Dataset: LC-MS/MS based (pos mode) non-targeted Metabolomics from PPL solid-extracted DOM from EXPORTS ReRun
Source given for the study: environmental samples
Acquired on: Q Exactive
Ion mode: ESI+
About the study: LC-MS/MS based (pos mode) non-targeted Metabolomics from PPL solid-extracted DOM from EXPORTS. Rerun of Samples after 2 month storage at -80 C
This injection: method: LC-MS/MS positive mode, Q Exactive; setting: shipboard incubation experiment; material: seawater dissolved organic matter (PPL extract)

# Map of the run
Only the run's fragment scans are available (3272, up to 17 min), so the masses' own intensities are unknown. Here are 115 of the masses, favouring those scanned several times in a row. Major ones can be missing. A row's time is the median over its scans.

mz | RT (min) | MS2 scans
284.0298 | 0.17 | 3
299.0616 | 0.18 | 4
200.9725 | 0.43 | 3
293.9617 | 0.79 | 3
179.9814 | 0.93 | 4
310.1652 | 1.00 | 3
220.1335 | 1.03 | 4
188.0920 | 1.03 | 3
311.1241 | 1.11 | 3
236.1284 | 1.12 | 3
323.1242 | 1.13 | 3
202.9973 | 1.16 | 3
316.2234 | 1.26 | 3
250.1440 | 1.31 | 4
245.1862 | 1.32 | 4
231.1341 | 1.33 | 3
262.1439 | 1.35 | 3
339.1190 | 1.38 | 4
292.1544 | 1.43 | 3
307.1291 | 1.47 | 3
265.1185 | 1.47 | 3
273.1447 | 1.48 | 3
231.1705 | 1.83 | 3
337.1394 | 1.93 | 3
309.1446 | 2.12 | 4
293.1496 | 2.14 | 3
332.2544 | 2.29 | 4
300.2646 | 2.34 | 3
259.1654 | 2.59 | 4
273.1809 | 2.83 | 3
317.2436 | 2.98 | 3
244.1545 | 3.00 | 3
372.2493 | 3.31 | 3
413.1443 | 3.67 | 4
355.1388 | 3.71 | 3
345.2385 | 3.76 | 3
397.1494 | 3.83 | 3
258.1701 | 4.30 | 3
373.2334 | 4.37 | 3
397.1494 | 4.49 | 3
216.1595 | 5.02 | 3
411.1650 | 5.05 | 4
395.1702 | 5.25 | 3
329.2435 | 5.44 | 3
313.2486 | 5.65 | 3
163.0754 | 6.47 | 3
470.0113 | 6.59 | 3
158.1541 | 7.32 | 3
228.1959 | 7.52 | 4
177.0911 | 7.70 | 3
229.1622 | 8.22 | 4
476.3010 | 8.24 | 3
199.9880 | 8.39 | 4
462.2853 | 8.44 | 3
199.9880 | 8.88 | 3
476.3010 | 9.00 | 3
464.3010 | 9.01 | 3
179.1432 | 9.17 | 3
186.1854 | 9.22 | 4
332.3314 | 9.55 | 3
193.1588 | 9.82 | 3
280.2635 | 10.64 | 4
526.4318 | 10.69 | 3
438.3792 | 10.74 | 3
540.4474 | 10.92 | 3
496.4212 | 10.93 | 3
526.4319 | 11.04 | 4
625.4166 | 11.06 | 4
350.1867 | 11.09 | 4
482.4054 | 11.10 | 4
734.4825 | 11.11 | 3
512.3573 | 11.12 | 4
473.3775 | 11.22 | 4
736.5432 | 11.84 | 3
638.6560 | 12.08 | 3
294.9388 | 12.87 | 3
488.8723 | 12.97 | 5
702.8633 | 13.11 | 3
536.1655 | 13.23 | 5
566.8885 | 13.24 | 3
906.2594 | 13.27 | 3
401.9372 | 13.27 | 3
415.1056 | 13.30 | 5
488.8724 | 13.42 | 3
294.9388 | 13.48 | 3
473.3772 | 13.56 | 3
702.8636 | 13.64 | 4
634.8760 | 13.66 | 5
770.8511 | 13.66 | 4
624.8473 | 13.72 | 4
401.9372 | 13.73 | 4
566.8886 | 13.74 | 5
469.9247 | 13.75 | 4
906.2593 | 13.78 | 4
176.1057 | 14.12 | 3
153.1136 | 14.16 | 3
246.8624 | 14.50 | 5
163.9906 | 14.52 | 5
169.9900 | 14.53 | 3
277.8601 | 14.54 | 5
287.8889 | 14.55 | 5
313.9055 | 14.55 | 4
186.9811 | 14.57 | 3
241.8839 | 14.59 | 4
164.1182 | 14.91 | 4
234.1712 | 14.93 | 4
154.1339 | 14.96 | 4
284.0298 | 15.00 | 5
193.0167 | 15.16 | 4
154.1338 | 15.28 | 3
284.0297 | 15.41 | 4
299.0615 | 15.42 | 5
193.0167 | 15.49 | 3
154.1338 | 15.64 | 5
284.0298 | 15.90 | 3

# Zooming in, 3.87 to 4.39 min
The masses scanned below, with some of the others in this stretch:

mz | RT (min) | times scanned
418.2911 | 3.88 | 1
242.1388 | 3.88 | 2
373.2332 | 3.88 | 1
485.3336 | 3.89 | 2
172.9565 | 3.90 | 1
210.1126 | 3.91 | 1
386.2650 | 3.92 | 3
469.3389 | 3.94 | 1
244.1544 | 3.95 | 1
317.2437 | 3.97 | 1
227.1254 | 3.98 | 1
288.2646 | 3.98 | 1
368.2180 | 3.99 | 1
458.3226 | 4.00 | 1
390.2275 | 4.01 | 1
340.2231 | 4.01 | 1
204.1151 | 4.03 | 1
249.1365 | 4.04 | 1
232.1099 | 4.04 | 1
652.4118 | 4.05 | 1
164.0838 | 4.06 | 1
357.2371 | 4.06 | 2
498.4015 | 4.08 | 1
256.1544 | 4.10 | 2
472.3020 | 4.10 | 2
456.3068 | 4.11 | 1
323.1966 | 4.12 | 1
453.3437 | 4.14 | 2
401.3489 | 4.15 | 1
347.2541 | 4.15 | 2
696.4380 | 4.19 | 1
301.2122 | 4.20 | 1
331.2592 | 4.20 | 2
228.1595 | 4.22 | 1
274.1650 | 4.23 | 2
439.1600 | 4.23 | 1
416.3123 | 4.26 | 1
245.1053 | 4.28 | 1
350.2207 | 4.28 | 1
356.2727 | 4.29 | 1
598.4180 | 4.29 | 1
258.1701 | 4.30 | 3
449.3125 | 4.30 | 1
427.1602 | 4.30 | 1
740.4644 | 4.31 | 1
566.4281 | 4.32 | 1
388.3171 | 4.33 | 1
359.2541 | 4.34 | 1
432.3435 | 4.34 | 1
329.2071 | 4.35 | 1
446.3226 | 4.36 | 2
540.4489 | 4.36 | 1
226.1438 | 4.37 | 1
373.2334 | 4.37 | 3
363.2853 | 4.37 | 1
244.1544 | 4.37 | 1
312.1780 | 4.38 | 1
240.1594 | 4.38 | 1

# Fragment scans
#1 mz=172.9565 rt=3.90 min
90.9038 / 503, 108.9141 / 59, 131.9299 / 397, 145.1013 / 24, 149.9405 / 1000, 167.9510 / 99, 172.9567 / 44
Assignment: Reads as inorganic or metal-containing ion. (p = 0.80)

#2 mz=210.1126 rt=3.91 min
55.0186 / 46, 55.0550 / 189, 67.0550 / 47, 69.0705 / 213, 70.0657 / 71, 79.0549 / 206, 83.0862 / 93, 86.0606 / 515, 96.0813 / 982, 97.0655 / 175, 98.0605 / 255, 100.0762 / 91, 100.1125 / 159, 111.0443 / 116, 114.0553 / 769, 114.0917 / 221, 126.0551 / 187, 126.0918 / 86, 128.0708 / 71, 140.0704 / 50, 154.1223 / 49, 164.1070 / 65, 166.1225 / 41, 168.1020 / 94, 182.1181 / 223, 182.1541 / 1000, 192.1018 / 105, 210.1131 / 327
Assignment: The ion is C11H16NO3+. May be an in-source fragment. (p = 1.00).
Fragment ions:
- 55.0186 C3H3O+
- 55.0550 C4H7+
- 67.0550 C5H7+
- 69.0705 C5H9+
- 70.0657 C4H8N+
- 79.0549 C6H7+
- 83.0862 C6H11+
- 86.0606 C4H8NO+
- 96.0813 C6H10N+
- 97.0655 C6H9O+
- 98.0605 C5H8NO+
- 100.0762 C5H10NO+
- 111.0443 C6H7O2+ (C5H9NO lost)
- 114.0553 C5H8NO2+ (C6H8O lost)
- 114.0917 C6H12NO+ (C5H4O2 lost)
- 126.0551 C6H8NO2+ (C5H8O lost)
- 126.0918 C7H12NO+ (C4H4O2 lost)
- 128.0708 C6H10NO2+ (C5H6O lost)
- 140.0704 C7H10NO2+ (C4H6O lost)
- 154.1223 C9H16NO+ (C2O2 lost)
- 164.1070 C10H14NO+ (CH2O2 lost)
- 166.1225 C10H16NO+ (CO2 lost)
- 168.1020 C9H14NO2+ (C2H2O lost)
- 182.1181 C10H16NO2+ (CO lost)
- 192.1018 C11H14NO2+ (H2O lost)
- 210.1131 C11H16NO3+ precursor

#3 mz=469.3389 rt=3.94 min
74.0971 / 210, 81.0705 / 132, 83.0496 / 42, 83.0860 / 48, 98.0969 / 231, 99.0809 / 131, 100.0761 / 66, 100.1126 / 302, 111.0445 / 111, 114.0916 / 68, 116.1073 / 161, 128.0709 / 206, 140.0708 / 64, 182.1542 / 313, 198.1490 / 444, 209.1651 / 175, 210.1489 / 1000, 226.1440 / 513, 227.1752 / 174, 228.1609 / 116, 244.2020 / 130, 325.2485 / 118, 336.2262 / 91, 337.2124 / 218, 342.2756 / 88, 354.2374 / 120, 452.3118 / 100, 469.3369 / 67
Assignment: Ion C24H45N4O5+, likely [M+H]+ of C24H44N4O5; structure open. (p = 0.94).
Fragment ions:
- 74.0971 C4H12N+
- 81.0705 C6H9+
- 83.0496 C5H7O+
- 83.0860 C6H11+
- 98.0969 C6H12N+
- 99.0809 C6H11O+
- 100.0761 C5H10NO+
- 100.1126 C6H14N+
- 111.0445 C6H7O2+
- 114.0916 C6H12NO+
- 116.1073 C6H14NO+
- 128.0709 C6H10NO2+
- 140.0708 C7H10NO2+
- 182.1542 C11H20NO+
- 198.1490 C11H20NO2+
- 209.1651 C12H21N2O+
- 210.1489 C12H20NO2+
- 226.1440 C12H20NO3+
- 227.1752 C12H23N2O2+
- 228.1609 C12H22NO3+
- 244.2020 C12H26N3O2+
- 337.2124 C18H29N2O4+
- 342.2756 C18H36N3O3+
- 469.3369 C24H45N4O5+ precursor

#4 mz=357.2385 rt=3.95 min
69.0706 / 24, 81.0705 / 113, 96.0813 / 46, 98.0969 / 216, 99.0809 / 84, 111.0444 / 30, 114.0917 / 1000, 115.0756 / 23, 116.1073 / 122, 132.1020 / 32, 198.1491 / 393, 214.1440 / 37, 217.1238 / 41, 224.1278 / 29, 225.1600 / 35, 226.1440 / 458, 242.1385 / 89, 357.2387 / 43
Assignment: Ion C18H33N2O5+, likely [M+H]+ of C18H32N2O5; structure open. (p = 0.88). Class: Fatty Acyls.
Fragment ions:
- 81.0705 C6H9+
- 96.0813 C6H10N+
- 98.0969 C6H12N+
- 99.0809 C6H11O+
- 114.0917 C6H12NO+
- 116.1073 C6H14NO+
- 198.1491 C11H20NO2+
- 226.1440 C12H20NO3+
- 242.1385 C12H20NO4+
- 357.2387 C18H33N2O5+ precursor
Ranked candidates for C18H32N2O5 [M+H]+:
- O=CCCCCCNC(=O)CCCCC(=O)NCCCCCC(=O)O (in silico), p=0.17
- other, p=0.83

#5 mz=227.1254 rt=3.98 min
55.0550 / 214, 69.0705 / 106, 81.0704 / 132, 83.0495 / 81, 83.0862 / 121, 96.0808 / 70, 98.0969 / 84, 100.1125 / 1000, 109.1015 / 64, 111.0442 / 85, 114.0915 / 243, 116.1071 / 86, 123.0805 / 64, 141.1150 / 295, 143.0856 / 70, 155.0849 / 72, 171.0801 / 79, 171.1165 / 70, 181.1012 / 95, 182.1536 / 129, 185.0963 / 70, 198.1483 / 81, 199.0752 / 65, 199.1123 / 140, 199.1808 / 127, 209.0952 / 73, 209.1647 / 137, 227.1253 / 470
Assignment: The ion is C10H20NaO4+. Another ion of the same compound would help confirm this. Much of the strong signal is not assigned to this ion.

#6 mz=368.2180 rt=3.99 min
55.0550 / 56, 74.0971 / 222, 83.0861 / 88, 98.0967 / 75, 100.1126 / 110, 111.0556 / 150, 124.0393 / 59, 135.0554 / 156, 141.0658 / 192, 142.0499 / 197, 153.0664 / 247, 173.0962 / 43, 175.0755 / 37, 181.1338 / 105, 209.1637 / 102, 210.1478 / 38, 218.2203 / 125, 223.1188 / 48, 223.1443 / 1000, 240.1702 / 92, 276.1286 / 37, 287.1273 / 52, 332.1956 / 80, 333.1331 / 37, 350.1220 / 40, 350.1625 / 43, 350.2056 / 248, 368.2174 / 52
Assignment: Ion C18H30N3O5+, likely [M+H]+ of C18H29N3O5; structure open. (p = 0.83).
Fragment ions:
- 55.0550 C4H7+
- 74.0971 C4H12N+
- 83.0861 C6H11+
- 98.0967 C6H12N+
- 100.1126 C6H14N+
- 111.0556 C5H7N2O+
- 124.0393 C6H6NO2+
- 135.0554 C7H7N2O+
- 141.0658 C6H9N2O2+
- 142.0499 C6H8NO3+
- 153.0664 C7H9N2O2+
- 173.0962 C12H13O+
- 181.1338 C10H17N2O+
- 223.1443 C12H19N2O2+
- 368.2174 C18H30N3O5+ precursor

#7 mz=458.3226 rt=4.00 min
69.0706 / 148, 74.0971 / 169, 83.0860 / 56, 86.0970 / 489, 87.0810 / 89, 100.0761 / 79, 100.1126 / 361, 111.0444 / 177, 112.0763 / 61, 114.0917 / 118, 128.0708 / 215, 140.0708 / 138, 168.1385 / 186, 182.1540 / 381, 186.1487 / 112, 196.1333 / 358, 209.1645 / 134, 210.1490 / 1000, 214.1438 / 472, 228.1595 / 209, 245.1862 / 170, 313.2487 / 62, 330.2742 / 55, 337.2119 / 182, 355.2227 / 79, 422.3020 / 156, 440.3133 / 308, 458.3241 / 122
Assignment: Ion C23H44N3O6+, likely [M+H]+ of C23H43N3O6; structure open. (p = 0.90).
Fragment ions:
- 69.0706 C5H9+
- 74.0971 C4H12N+
- 83.0860 C6H11+
- 86.0970 C5H12N+
- 87.0810 C5H11O+
- 100.0761 C5H10NO+
- 100.1126 C6H14N+
- 111.0444 C6H7O2+
- 112.0763 C6H10NO+
- 114.0917 C6H12NO+
- 128.0708 C6H10NO2+
- 140.0708 C7H10NO2+
- 168.1385 C10H18NO+
- 182.1540 C11H20NO+
- 186.1487 C10H20NO2+
- 196.1333 C11H18NO2+
- 209.1645 C12H21N2O+
- 210.1490 C12H20NO2+
- 214.1438 C11H20NO3+
- 228.1595 C12H22NO3+
- 245.1862 C12H25N2O3+
- 313.2487 C17H33N2O3+
- 422.3020 C23H40N3O4+ (2 H2O lost)
- 440.3133 C23H42N3O5+ (H2O lost)
- 458.3241 C23H44N3O6+ precursor

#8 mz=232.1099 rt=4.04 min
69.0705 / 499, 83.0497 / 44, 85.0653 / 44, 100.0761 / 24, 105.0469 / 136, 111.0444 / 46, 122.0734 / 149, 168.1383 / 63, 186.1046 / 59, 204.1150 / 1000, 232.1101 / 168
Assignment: The ion is C11H19ClNO2+. (p = 0.99).
Fragment ions:
- 69.0705 C5H9+
- 83.0497 C5H7O+
- 85.0653 C5H9O+
- 105.0469 C5H10Cl+
- 111.0444 C6H7O2+
- 122.0734 C5H13ClN+
- 168.1383 C10H18NO+ (CHClO lost)
- 186.1046 C10H17ClN+ (CH2O2 lost)
- 204.1150 C10H19ClNO+ (CO lost)
- 232.1101 C11H19ClNO2+ precursor

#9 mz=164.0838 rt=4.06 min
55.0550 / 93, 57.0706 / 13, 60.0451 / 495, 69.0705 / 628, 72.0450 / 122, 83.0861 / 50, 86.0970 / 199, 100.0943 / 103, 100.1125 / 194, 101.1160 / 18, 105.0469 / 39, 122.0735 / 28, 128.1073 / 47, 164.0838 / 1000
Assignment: Ion C7H15ClNO+, likely [M+H]+ of C7H14ClNO; structure open. (p = 0.78).
Fragment ions:
- 55.0550 C4H7+
- 60.0451 C2H6NO+
- 69.0705 C5H9+ (C2H6ClNO lost)
- 72.0450 C3H6NO+ (C4H9Cl lost)
- 83.0861 C6H11+ (CH4ClNO lost)
- 86.0970 C5H12N+ (C2H3ClO lost)
- 100.1125 C6H14N+ (CHClO lost)
- 105.0469 C5H10Cl+ (C2H5NO lost)
- 122.0735 C5H13ClN+ (C2H2O lost)
- 128.1073 C7H14NO+ (HCl lost)
- 164.0838 C7H15ClNO+ precursor
Ranked candidates for C7H14ClNO [M+H]+:
- N-(5-chloropentyl)acetamide, CC(=O)NCCCCCCl, p=0.47
- other, p=0.53

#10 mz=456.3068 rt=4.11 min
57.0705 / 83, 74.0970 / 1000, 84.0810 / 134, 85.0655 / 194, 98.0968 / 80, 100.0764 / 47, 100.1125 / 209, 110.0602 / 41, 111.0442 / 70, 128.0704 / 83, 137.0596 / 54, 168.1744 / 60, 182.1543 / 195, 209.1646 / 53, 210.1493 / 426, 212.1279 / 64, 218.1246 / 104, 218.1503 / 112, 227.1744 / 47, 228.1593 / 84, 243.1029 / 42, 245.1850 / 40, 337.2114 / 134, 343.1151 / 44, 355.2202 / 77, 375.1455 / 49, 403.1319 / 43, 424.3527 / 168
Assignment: Ion formula probably C23H42N3O6+. Another ion of the same compound would help confirm this. (p = 0.78).
Fragment ions:
- 57.0705 C4H9+
- 74.0970 C4H12N+
- 84.0810 C5H10N+
- 85.0655 C5H9O+
- 98.0968 C6H12N+
- 100.0764 C5H10NO+
- 100.1125 C6H14N+
- 110.0602 C6H8NO+
- 111.0442 C6H7O2+
- 128.0704 C6H10NO2+
- 137.0596 C8H9O2+
- 168.1744 C11H22N+
- 182.1543 C11H20NO+
- 209.1646 C12H21N2O+
- 210.1493 C12H20NO2+
- 212.1279 C11H18NO3+
- 218.1503 C9H20N3O3+
- 228.1593 C12H22NO3+
- 243.1029 C15H15O3+

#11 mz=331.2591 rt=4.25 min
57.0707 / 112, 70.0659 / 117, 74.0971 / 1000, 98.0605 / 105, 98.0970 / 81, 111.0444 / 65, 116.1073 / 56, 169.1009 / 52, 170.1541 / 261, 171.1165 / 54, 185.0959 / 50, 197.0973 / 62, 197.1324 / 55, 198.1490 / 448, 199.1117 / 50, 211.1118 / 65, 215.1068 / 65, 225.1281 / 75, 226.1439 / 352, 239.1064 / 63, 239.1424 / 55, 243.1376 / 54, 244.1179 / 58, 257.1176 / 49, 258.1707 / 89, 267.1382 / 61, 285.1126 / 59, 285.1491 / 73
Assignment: Ion formula probably C17H35N2O4+. (p = 0.56).
Fragment ions:
- 57.0707 C4H9+
- 70.0659 C4H8N+
- 74.0971 C4H12N+
- 98.0605 C5H8NO+
- 98.0970 C6H12N+
- 111.0444 C6H7O2+
- 116.1073 C6H14NO+
- 169.1009 C13H13+
- 170.1541 C10H20NO+
- 171.1165 C13H15+
- 198.1490 C11H20NO2+
- 258.1707 C13H24NO4+ (C4H11N lost)

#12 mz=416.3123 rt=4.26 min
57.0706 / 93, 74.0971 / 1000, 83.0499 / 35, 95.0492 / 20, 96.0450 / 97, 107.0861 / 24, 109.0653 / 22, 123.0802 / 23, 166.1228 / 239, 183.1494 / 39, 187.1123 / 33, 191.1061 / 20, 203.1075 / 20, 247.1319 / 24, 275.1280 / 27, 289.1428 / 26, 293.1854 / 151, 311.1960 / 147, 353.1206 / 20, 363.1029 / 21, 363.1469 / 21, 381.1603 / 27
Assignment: Ranked ion formulas (unconfirmed): C21H42N3O5+, score 0.35. Small ions: 166.1228 C10H16NO+, 96.0450 C5H6NO+, 74.0971 C4H12N+.

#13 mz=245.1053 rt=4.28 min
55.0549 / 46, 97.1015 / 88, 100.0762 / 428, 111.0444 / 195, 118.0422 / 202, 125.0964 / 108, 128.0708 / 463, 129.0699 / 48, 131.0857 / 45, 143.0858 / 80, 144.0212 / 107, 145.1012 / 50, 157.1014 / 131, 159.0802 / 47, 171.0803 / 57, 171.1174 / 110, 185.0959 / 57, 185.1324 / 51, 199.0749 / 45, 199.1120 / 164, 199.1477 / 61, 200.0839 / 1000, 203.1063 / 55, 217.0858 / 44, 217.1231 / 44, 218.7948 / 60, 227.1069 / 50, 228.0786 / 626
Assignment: Ranked ion formulas (unconfirmed): C11H18ClN2O2+, score 0.61. The first would be C11H17ClN2O2 as [M+H]+. Under C11H18ClN2O2+: fragments: 228.0786 C11H15ClNO2+, 200.0839 C10H15ClNO+, 145.1012 C11H13+, 144.0212 C6H7ClNO+, 143.0858 C11H11+, 131.0857 C10H11+, 129.0699 C10H9+, 128.0708 C6H10NO2+, 125.0964 C8H13O+, 118.0422 C5H9ClN+, 111.0444 C6H7O2+, 100.0762 C5H10NO+, 97.1015 C7H13+, 55.0549 C4H7+. Precursor loses NH3 to 228.0786, CH3NO to 200.0839.

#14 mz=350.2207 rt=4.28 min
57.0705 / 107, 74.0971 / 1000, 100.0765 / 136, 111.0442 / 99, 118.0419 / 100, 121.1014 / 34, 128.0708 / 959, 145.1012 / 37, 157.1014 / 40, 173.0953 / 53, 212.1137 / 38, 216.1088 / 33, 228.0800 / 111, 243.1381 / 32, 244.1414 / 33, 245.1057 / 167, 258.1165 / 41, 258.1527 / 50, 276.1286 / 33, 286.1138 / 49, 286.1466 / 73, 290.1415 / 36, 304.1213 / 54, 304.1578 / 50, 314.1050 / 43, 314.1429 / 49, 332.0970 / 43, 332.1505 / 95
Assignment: Small ions: 128.0708 C6H10NO2+, 111.0442 C6H7O2+, 74.0971 C4H12N+, 57.0705 C4H9+.

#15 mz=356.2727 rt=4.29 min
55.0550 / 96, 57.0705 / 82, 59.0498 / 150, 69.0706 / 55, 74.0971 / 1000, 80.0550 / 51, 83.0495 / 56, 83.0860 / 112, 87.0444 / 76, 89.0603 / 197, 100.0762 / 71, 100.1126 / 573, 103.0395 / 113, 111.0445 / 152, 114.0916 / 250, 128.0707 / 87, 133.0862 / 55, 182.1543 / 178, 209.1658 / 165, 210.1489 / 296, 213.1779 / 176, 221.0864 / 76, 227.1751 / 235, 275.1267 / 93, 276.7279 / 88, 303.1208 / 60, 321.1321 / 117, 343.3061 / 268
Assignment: Small ions: 133.0862 C6H13O3+, 128.0707 C6H10NO2+, 114.0916 C6H12NO+, 111.0445 C6H7O2+, 103.0395 C4H7O3+, 100.1126 C6H14N+, 100.0762 C5H10NO+, 89.0603 C4H9O2+, 87.0444 C4H7O2+, 83.0860 C6H11+, 83.0495 C5H7O+, 74.0971 C4H12N+.

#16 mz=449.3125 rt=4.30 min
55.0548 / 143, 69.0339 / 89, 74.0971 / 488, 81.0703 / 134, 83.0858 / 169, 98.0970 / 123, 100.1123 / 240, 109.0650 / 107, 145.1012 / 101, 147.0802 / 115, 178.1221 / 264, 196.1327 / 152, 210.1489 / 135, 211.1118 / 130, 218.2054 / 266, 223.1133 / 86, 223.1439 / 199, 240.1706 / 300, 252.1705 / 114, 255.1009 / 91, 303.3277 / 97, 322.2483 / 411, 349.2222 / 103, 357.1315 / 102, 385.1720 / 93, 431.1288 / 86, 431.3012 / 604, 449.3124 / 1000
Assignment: The ion is C24H41N4O4+. This scan alone may not settle the call. (p = 0.97).
Fragment ions:
- 55.0548 C4H7+
- 69.0339 C4H5O+
- 74.0971 C4H12N+
- 81.0703 C6H9+
- 83.0858 C6H11+
- 98.0970 C6H12N+
- 100.1123 C6H14N+
- 109.0650 C7H9O+
- 145.1012 C11H13+
- 147.0802 C10H11O+
- 178.1221 C9H14N4+•
- 196.1327 C9H16N4O+•
- 210.1489 C12H20NO2+
- 211.1118 C15H15O+
- 223.1133 C16H15O+
- 223.1439 C12H19N2O2+
- 240.1706 C12H22N3O2+
- 252.1705 C13H22N3O2+
- 449.3124 C24H41N4O4+ precursor

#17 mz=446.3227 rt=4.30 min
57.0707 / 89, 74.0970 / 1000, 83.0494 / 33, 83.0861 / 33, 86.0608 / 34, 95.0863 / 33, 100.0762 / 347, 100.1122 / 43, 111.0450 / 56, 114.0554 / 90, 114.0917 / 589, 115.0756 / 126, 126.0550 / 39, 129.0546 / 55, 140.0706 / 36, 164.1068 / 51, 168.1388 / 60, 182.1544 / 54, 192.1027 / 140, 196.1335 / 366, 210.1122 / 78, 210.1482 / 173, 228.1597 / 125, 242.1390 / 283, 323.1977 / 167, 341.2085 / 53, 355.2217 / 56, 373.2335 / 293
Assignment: Ion C22H44N3O6+, likely [M+NH4]+ of C22H40N2O6; structure open. This scan alone may not settle the call. (p = 0.88).
Fragment ions:
- 57.0707 C4H9+
- 74.0970 C4H12N+
- 100.0762 C5H10NO+
- 100.1122 C6H14N+
- 111.0450 C6H7O2+
- 114.0554 C5H8NO2+
- 114.0917 C6H12NO+
- 115.0756 C6H11O2+
- 129.0546 C6H9O3+
- 164.1068 C10H14NO+
- 168.1388 C10H18NO+
- 182.1544 C11H20NO+
- 192.1027 C11H14NO2+
- 196.1335 C11H18NO2+
- 210.1122 C11H16NO3+
- 228.1597 C12H22NO3+
- 242.1390 C12H20NO4+
- 373.2335 C18H33N2O6+ (C4H11N lost)
Ranked candidates for C22H40N2O6 [M+NH4]+:
- CC(C)(C)OC(=O)CCCCC(=O)NCCCCCC(=O)NCCCCCC(=O)O (in silico), p=0.12
- other, p=0.88

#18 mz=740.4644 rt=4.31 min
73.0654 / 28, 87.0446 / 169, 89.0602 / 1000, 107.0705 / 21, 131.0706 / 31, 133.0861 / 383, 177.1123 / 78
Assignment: Likely HO-PEG16-OH, OCCOCCOCCOCCOCCOCCOCCOCCOCCOCCOCCOCCOCCOCCOCCOCCO (C32H66O17, [M+NH4]+). (p = 0.84). Class: Organooxygen compounds.
Fragment ions:
- 87.0446 C4H7O2+
- 89.0602 C4H9O2+
- 133.0861 C6H13O3+
- 177.1123 C8H17O4+
Ranked candidates for C32H66O17 [M+NH4]+:
- HO-PEG16-OH, OCCOCCOCCOCCOCCOCCOCCOCCOCCOCCOCCOCCOCCOCCOCCOCCO, p=0.84
- other, p=0.16

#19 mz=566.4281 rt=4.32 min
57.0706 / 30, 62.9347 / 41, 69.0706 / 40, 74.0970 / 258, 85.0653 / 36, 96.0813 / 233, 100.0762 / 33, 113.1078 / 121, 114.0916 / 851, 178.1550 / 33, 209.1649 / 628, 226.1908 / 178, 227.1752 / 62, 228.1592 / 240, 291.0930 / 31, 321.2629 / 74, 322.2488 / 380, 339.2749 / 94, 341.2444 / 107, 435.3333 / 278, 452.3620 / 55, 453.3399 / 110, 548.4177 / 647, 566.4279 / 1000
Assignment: Tentatively O=C1CCCCCNC(=O)CCCCCNC(=O)CCCCCNC(=O)CCCCCNC(=O)CCCCCN1 (C30H55N5O5, [M+H]+). (p = 0.58).
Fragment ions:
- 69.0706 C5H9+
- 74.0970 C4H12N+
- 85.0653 C5H9O+
- 96.0813 C6H10N+
- 113.1078 C6H13N2+
- 114.0916 C6H12NO+
- 209.1649 C12H21N2O+
- 228.1592 C12H22NO3+
- 341.2444 C18H33N2O4+
- 435.3333 C24H43N4O3+
- 548.4177 C30H54N5O4+ (H2O lost)
- 566.4279 C30H56N5O5+ precursor
Ranked candidates for C30H55N5O5 [M+H]+:
- O=C1CCCCCNC(=O)CCCCCNC(=O)CCCCCNC(=O)CCCCCNC(=O)CCCCCN1, p=0.58
- other, p=0.42

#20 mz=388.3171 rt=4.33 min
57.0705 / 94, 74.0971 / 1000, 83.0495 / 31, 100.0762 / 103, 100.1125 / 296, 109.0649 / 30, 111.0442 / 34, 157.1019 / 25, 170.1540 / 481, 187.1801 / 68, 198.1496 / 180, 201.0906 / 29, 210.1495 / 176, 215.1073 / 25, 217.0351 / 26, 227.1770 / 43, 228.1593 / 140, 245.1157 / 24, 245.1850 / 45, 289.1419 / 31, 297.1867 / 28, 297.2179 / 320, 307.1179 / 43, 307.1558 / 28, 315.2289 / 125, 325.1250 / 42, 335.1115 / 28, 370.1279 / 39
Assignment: Ranked ion formulas (unconfirmed): C20H42N3O4+, score 0.09. Small ions: 170.1540 C10H20NO+, 100.1125 C6H14N+, 100.0762 C5H10NO+, 74.0971 C4H12N+, 57.0705 C4H9+.

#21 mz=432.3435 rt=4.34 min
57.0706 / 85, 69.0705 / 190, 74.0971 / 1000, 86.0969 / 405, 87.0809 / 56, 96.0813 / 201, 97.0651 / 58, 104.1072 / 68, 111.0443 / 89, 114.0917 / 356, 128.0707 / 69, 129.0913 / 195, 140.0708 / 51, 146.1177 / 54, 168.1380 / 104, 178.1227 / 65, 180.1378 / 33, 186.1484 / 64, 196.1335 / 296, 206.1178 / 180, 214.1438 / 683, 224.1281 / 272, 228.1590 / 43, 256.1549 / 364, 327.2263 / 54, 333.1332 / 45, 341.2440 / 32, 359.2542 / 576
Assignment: Small ions: 146.1177 C7H16NO2+, 140.0708 C7H10NO2+, 129.0913 C7H13O2+, 128.0707 C6H10NO2+, 114.0917 C6H12NO+, 111.0443 C6H7O2+, 104.1072 C5H14NO+, 97.0651 C6H9O+, 96.0813 C6H10N+, 87.0809 C5H11O+, 86.0969 C5H12N+, 74.0971 C4H12N+, 69.0705 C5H9+.

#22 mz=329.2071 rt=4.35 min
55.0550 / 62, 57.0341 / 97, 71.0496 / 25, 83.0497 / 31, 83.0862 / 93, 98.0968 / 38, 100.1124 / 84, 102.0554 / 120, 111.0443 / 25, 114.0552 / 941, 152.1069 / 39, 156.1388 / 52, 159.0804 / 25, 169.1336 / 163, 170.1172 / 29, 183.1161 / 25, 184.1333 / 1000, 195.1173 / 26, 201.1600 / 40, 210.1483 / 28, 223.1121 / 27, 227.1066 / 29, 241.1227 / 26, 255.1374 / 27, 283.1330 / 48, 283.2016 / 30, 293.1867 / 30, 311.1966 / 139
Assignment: Ion C16H29N2O5+, likely [M+H]+ of C16H28N2O5; structure open. (p = 0.83).
Fragment ions:
- 55.0550 C4H7+
- 57.0341 C3H5O+
- 83.0862 C6H11+
- 100.1124 C6H14N+
- 102.0554 C4H8NO2+
- 114.0552 C5H8NO2+
- 156.1388 C9H18NO+
- 169.1336 C9H17N2O+
- 184.1333 C10H18NO2+
- 311.1966 C16H27N2O4+ (H2O lost)

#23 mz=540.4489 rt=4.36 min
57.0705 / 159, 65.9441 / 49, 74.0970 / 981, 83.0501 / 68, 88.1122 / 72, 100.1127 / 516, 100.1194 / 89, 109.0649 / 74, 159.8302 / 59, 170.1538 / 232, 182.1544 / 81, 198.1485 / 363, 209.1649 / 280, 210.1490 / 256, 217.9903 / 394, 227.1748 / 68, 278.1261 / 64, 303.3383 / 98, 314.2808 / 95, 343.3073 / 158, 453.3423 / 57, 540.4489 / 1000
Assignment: Ion C29H58N5O4+, likely [M+H]+ of C29H57N5O4; structure open. This scan alone may not settle the call. (p = 0.88).
Fragment ions:
- 57.0705 C4H9+
- 74.0970 C4H12N+
- 83.0501 C5H7O+
- 88.1122 C5H14N+
- 100.1127 C6H14N+
- 109.0649 C7H9O+
- 170.1538 C10H20NO+
- 182.1544 C11H20NO+
- 209.1649 C12H21N2O+
- 210.1490 C12H20NO2+
- 314.2808 C17H36N3O2+
- 343.3073 C18H39N4O2+
- 540.4489 C29H58N5O4+ precursor

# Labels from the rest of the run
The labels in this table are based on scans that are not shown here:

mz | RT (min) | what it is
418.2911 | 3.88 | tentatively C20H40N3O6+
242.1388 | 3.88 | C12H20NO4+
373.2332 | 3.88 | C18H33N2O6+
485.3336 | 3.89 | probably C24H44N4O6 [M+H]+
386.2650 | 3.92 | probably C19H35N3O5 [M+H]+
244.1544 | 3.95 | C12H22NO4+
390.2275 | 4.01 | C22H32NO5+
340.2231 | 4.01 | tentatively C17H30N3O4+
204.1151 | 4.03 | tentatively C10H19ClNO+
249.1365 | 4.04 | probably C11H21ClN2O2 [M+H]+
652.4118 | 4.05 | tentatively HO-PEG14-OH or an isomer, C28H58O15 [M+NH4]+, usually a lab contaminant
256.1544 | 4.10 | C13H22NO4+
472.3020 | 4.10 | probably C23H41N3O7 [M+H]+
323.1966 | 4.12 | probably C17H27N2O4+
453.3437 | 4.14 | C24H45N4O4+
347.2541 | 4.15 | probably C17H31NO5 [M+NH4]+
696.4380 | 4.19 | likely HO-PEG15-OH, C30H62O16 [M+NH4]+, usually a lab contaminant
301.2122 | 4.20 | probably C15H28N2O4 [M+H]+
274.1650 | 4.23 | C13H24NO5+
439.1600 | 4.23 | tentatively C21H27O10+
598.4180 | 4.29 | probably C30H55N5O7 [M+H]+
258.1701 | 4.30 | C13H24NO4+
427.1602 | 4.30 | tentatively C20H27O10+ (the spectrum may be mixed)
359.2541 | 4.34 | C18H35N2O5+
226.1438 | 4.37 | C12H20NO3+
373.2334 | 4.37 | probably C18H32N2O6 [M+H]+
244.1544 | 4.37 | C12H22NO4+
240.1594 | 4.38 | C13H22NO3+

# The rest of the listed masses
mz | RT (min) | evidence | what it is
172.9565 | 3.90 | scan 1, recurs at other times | probably an inorganic or metal-containing ion (perhaps background, or a peak's tail)
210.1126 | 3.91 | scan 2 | C11H16NO3+
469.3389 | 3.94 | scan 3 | probably C24H44N4O5 [M+H]+
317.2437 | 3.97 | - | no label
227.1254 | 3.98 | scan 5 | probably C10H20NaO4+ (the spectrum may be mixed)
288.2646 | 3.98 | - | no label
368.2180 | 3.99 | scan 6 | probably C18H29N3O5 [M+H]+
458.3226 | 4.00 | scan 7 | probably C23H43N3O6 [M+H]+
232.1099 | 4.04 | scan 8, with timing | probably [M+H-NH3]+ of the molecule that gives 249.1365 (C11H21ClN2O2)
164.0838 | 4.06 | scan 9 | probably C7H14ClNO [M+H]+
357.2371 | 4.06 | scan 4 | probably C18H32N2O5 [M+H]+
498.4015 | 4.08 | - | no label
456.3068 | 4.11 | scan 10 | tentatively C23H42N3O6+
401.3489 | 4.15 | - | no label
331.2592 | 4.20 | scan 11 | tentatively C17H35N2O4+
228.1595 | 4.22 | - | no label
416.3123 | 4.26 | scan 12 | no label
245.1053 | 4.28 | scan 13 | no label
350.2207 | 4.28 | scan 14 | no label
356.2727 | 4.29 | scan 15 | no label
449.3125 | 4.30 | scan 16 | probably C24H41N4O4+
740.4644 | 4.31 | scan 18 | likely HO-PEG16-OH, C32H66O17 [M+NH4]+, usually a lab contaminant
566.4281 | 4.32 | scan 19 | tentatively O=C1CCCCCNC(=O)CCCCCNC(=O)CCCCCNC(=O)CCCCCNC(=O)CCCCCN1, C30H55N5O5 [M+H]+, usually a lab contaminant
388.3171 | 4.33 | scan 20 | no label
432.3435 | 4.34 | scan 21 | no label
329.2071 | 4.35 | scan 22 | probably C16H28N2O5 [M+H]+
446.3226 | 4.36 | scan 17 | probably C22H40N2O6 [M+NH4]+
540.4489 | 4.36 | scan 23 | probably C29H57N5O4 [M+H]+
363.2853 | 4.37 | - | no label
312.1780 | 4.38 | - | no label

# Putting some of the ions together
- At 4.04 min, 2 masses probably come from one molecule, C11H21ClN2O2: 249.1365 [M+H]+ and 232.1099 [M+H-NH3]+.